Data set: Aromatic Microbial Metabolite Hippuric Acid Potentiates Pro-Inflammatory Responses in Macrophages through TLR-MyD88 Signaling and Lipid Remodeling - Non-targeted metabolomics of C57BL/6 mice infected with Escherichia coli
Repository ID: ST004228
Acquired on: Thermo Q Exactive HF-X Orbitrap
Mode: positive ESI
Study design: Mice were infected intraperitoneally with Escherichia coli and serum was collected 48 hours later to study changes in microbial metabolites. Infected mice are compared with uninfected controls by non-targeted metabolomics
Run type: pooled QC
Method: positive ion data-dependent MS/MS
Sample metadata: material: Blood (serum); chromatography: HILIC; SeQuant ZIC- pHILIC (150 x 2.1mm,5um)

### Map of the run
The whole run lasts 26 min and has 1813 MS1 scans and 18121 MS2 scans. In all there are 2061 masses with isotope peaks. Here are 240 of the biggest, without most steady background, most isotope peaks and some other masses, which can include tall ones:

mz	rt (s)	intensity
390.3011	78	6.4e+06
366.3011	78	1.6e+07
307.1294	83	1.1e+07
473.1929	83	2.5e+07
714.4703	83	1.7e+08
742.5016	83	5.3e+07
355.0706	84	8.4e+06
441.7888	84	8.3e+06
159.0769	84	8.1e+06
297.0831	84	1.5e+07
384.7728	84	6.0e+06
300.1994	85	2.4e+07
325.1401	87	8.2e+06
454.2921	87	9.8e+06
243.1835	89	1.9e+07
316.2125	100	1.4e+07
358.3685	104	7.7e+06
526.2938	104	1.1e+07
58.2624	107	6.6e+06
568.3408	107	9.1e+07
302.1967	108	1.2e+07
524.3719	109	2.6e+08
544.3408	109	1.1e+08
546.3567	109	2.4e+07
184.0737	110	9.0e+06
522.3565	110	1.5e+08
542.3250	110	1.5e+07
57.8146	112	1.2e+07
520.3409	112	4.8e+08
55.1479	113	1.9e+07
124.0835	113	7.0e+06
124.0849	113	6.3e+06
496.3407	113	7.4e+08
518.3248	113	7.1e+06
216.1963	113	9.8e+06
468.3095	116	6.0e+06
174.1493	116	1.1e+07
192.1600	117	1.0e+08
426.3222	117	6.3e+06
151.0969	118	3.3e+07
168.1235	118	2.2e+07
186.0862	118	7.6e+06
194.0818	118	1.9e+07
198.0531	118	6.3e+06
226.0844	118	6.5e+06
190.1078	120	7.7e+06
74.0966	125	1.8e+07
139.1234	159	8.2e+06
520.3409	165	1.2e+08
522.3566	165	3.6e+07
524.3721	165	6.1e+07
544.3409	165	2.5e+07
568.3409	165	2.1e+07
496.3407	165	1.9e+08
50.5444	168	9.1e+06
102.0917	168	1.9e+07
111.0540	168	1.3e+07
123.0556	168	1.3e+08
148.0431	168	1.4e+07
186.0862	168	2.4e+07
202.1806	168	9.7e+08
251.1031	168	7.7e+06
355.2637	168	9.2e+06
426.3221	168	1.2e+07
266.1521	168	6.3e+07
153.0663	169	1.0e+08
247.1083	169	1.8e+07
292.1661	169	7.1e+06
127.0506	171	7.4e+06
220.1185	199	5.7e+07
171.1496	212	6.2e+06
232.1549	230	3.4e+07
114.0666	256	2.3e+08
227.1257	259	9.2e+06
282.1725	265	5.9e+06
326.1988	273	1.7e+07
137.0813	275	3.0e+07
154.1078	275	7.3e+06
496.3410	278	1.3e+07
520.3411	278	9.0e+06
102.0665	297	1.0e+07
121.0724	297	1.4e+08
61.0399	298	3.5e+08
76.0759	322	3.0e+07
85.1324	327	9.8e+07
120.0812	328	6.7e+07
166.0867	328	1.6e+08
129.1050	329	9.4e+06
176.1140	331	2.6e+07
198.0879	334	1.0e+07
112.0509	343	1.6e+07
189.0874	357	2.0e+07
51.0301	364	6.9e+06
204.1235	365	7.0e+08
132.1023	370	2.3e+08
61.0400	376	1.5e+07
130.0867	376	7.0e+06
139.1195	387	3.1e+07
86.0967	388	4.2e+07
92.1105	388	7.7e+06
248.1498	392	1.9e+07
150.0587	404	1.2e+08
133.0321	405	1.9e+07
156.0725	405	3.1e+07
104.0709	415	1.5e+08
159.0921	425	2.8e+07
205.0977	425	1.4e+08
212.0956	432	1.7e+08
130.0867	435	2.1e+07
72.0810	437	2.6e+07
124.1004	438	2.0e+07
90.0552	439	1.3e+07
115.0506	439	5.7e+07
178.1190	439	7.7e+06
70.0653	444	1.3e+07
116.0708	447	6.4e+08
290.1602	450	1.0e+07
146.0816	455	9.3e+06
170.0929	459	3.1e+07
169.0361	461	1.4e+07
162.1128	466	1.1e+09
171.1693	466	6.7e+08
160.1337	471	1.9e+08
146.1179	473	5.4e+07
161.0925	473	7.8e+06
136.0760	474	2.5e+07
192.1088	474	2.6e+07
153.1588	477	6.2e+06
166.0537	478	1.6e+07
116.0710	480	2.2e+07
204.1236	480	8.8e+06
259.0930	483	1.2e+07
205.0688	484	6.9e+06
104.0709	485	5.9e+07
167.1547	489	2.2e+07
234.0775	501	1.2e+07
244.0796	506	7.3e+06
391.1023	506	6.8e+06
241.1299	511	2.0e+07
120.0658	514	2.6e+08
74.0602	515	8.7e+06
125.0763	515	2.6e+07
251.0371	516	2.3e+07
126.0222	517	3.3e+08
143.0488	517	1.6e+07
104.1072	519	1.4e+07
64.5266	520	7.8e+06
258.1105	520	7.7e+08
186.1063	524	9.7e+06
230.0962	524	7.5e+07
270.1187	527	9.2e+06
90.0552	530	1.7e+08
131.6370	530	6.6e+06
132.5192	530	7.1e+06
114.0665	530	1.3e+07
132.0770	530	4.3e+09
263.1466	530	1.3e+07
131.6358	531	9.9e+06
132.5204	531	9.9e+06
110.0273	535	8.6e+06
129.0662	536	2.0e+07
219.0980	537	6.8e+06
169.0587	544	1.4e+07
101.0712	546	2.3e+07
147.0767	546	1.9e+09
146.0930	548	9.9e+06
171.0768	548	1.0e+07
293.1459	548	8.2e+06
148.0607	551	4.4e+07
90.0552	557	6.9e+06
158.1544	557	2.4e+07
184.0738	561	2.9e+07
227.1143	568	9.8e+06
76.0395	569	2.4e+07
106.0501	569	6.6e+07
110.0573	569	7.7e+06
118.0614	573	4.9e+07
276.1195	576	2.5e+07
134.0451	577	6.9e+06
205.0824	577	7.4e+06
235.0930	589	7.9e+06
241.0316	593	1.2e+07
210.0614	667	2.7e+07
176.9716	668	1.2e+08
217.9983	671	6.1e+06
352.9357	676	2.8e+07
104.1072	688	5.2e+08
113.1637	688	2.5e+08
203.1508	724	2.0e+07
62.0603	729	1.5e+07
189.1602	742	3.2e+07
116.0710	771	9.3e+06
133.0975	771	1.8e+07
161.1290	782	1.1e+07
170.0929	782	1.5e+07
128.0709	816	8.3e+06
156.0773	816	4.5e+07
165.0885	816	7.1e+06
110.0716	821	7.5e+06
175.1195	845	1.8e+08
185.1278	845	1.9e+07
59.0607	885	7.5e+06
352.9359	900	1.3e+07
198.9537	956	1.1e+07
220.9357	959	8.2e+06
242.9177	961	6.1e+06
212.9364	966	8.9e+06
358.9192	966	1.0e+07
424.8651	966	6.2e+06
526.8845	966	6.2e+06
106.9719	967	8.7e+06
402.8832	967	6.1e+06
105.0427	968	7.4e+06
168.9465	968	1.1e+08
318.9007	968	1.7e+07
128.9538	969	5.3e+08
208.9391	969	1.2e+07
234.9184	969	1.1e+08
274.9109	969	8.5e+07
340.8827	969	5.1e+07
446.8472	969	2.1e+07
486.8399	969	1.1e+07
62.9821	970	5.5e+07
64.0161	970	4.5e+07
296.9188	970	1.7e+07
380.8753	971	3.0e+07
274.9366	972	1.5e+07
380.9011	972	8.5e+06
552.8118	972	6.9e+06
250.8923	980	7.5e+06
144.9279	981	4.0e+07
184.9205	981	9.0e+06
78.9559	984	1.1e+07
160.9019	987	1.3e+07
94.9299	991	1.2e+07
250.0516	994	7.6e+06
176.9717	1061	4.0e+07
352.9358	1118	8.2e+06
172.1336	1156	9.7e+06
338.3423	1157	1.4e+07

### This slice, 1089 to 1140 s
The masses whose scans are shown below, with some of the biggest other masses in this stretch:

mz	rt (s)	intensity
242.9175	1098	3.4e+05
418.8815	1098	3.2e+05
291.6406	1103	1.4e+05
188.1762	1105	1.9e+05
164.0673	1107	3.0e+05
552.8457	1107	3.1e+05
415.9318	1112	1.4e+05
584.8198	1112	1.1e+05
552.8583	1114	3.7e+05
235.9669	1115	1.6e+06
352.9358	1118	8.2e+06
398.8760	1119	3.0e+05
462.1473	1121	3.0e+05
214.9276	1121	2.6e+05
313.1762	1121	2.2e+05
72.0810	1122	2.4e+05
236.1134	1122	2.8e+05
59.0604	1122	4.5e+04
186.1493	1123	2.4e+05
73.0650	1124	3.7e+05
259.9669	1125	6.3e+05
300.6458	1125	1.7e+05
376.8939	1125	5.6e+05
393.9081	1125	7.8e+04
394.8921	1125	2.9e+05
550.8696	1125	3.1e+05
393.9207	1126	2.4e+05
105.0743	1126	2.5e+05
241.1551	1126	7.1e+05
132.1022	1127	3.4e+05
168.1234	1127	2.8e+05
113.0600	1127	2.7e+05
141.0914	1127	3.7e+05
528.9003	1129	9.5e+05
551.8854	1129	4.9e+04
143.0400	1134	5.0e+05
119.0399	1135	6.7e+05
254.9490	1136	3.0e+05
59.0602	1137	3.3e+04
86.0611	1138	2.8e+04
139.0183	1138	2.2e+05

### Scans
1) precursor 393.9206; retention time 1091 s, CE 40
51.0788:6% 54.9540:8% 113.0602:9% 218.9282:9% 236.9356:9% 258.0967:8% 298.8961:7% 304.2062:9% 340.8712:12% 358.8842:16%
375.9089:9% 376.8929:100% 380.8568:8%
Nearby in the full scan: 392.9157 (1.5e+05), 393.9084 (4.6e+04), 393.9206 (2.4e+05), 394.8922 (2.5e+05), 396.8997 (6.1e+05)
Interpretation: Reads as inorganic or metal-containing ion.

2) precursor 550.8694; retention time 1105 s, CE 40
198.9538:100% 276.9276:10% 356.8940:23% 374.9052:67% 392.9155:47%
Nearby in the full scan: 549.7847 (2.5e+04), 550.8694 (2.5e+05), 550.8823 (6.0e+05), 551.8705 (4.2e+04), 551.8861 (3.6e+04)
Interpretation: Reads as inorganic or metal-containing ion. The spectrum may be mixed.

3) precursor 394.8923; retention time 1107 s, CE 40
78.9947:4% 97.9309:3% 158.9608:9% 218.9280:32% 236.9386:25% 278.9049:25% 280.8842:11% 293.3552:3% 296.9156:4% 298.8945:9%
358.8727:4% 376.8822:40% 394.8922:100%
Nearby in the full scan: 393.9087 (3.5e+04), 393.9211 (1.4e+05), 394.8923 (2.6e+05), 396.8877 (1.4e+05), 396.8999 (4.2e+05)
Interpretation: Reads as inorganic or metal-containing ion.

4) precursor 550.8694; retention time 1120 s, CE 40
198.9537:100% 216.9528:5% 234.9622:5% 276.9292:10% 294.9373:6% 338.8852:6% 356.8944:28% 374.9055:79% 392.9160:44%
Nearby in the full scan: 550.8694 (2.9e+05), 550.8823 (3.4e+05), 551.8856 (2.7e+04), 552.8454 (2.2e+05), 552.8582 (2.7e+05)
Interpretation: Reads as inorganic or metal-containing ion. The spectrum may be mixed.

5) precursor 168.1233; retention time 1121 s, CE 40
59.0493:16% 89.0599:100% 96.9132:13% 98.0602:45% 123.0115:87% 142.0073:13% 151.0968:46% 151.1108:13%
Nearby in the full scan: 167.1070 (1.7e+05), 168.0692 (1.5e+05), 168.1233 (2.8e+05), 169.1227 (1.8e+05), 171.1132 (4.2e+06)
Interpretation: Ion formula C6H18NO4+; adduct and structure open. Likely class: Organooxygen compounds.

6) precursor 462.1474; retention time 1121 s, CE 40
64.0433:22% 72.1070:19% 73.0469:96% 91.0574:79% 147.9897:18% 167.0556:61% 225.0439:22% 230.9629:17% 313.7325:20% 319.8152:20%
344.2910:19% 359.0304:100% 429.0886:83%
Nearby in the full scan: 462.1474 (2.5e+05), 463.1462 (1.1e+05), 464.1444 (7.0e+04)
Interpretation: Reads as siloxane background ion.

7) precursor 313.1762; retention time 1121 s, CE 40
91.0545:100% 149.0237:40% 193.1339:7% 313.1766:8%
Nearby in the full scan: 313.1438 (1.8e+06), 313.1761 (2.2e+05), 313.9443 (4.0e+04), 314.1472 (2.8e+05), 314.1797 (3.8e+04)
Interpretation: Candidate ion formulas, none certain: C15H25N2O5+ 0.95. Top candidate: [M+H]+ of C15H24N2O5. By mass alone: 91.0545 C7H7+. Possible markers: 91.0545 (benzyl or tropylium). The spectrum may be mixed.

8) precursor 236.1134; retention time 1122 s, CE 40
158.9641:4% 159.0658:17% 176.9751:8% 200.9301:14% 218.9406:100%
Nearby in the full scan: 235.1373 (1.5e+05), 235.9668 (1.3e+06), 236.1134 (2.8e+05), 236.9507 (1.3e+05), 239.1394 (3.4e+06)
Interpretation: Ion formula C9H18NO6+; adduct and structure open. Much of the strong signal is not assigned to this ion. The spectrum may be mixed.

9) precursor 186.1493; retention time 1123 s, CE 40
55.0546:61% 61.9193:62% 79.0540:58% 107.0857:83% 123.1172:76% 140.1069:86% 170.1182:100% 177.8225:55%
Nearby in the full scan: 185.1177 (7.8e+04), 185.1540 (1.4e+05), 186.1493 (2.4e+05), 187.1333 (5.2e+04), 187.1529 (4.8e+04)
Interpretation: Ion formula C10H20NO2+; adduct and structure open.

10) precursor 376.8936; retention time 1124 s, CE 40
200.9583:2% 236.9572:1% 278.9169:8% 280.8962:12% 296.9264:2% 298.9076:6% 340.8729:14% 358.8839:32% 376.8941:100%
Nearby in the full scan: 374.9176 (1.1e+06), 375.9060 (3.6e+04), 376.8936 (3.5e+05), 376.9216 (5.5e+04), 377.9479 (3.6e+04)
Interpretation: Reads as inorganic or metal-containing ion.

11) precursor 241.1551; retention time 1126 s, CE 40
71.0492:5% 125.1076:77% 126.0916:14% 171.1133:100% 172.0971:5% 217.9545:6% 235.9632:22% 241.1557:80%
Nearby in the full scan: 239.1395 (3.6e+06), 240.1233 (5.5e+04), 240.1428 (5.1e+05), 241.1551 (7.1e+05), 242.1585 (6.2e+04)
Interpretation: Best ion formula, uncertain: C12H21N2O3+.

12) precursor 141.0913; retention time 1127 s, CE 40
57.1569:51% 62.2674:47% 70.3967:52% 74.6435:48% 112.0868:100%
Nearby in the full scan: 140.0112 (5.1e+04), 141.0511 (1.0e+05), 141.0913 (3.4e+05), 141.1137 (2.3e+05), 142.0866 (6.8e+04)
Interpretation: Ion formula C8H13O2+; adduct and structure open. A better scan would help confirm this. Much of the strong signal is not assigned to this ion. The spectrum may be mixed.

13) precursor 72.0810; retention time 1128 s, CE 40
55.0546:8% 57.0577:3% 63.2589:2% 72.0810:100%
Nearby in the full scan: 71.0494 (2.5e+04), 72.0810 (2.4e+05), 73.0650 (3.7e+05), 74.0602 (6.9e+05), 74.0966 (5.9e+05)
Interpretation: Ion formula C4H10N+; adduct and structure open. May be an in-source fragment.

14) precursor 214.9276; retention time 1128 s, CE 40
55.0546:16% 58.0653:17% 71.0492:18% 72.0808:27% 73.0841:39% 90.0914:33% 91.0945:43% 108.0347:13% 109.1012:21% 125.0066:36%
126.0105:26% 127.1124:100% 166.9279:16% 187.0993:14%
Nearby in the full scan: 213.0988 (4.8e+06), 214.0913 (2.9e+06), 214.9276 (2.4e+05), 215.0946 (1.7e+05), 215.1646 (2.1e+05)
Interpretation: Ion formula CH6KO6P2+; adduct and structure open. This ion alone may not settle the call. The spectrum may be mixed.

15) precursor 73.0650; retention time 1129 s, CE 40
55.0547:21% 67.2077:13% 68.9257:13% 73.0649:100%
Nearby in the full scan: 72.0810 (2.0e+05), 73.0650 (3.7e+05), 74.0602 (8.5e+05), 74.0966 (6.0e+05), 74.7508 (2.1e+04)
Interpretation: Ion formula C4H9O+; adduct and structure open. May be an in-source fragment.

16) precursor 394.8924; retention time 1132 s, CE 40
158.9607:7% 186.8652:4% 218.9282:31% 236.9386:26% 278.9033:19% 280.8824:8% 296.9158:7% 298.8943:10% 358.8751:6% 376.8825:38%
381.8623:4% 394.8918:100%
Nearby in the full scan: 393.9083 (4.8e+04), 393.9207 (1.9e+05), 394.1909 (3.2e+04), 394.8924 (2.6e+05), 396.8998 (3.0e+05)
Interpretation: Reads as inorganic or metal-containing ion.

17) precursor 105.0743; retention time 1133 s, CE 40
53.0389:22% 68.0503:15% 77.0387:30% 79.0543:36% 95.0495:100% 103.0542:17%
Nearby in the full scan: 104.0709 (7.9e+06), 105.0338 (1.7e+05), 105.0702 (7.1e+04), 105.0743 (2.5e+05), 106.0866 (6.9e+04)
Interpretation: No annotation. The spectrum may be mixed.

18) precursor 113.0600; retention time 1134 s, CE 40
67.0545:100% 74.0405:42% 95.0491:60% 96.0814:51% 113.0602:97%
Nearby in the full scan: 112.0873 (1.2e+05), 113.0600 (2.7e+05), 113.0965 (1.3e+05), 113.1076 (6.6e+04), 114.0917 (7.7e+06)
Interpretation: Likely formula C6H8O2 ([M+H]+, ion C6H9O2+). The spectrum may be mixed.
Structure candidates for C6H8O2 [M+H]+, most likely first:
Parasorbic acid, CC1CC=CC(=O)O1 (0.18)
something else (0.82)

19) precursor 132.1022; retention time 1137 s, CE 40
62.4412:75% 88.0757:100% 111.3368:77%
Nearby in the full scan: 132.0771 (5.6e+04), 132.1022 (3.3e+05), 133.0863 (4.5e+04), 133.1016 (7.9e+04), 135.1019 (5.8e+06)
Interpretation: Ion formula C6H14NO2+; adduct and structure open. This ion alone may not settle the call. Much of the strong signal is not assigned to this ion.

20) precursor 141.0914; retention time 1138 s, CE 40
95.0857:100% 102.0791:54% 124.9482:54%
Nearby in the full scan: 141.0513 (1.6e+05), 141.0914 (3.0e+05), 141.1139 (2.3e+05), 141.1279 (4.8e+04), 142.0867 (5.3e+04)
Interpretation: Ion formula C8H13O2+; adduct and structure open. The spectrum may be mixed.

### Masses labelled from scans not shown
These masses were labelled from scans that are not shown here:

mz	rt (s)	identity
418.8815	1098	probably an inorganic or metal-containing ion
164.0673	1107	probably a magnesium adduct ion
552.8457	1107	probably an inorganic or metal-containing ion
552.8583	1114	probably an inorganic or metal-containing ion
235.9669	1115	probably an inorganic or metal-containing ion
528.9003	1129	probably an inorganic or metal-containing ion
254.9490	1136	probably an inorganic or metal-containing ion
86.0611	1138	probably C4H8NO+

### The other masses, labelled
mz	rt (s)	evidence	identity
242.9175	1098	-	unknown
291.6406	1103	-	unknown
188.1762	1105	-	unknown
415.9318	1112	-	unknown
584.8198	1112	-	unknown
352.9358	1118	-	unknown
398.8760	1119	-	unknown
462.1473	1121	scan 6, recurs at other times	probably a siloxane background ion (perhaps background, or a peak's tail)
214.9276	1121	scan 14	probably CH6KO6P2+ (the spectrum may be mixed)
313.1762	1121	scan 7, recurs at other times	unknown (perhaps background, or a peak's tail)
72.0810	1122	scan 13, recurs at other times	C4H10N+ (perhaps background, or a peak's tail)
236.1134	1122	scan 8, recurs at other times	probably C9H18NO6+ (the spectrum may be mixed) (perhaps background, or a peak's tail)
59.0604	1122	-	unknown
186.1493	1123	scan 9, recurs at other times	C10H20NO2+ (perhaps background, or a peak's tail)
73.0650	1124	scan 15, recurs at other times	probably C4H9O+ (perhaps background, or a peak's tail)
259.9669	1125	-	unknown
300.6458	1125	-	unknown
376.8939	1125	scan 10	probably an inorganic or metal-containing ion
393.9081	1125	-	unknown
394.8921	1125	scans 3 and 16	probably an inorganic or metal-containing ion
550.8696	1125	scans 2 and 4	probably an inorganic or metal-containing ion
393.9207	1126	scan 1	probably an inorganic or metal-containing ion
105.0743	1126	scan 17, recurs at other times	unknown (perhaps background, or a peak's tail)
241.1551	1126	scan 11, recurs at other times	tentatively C12H21N2O3+ (perhaps background, or a peak's tail)
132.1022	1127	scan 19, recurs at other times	probably C6H14NO2+ (the spectrum may be mixed) (perhaps background, or a peak's tail)
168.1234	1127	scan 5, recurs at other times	C6H18NO4+ (perhaps background, or a peak's tail)
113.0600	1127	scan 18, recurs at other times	probably C6H8O2 [M+H]+ (the spectrum may be mixed) (perhaps background, or a peak's tail)
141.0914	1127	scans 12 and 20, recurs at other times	probably C8H13O2+ (the spectrum may be mixed) (perhaps background, or a peak's tail)
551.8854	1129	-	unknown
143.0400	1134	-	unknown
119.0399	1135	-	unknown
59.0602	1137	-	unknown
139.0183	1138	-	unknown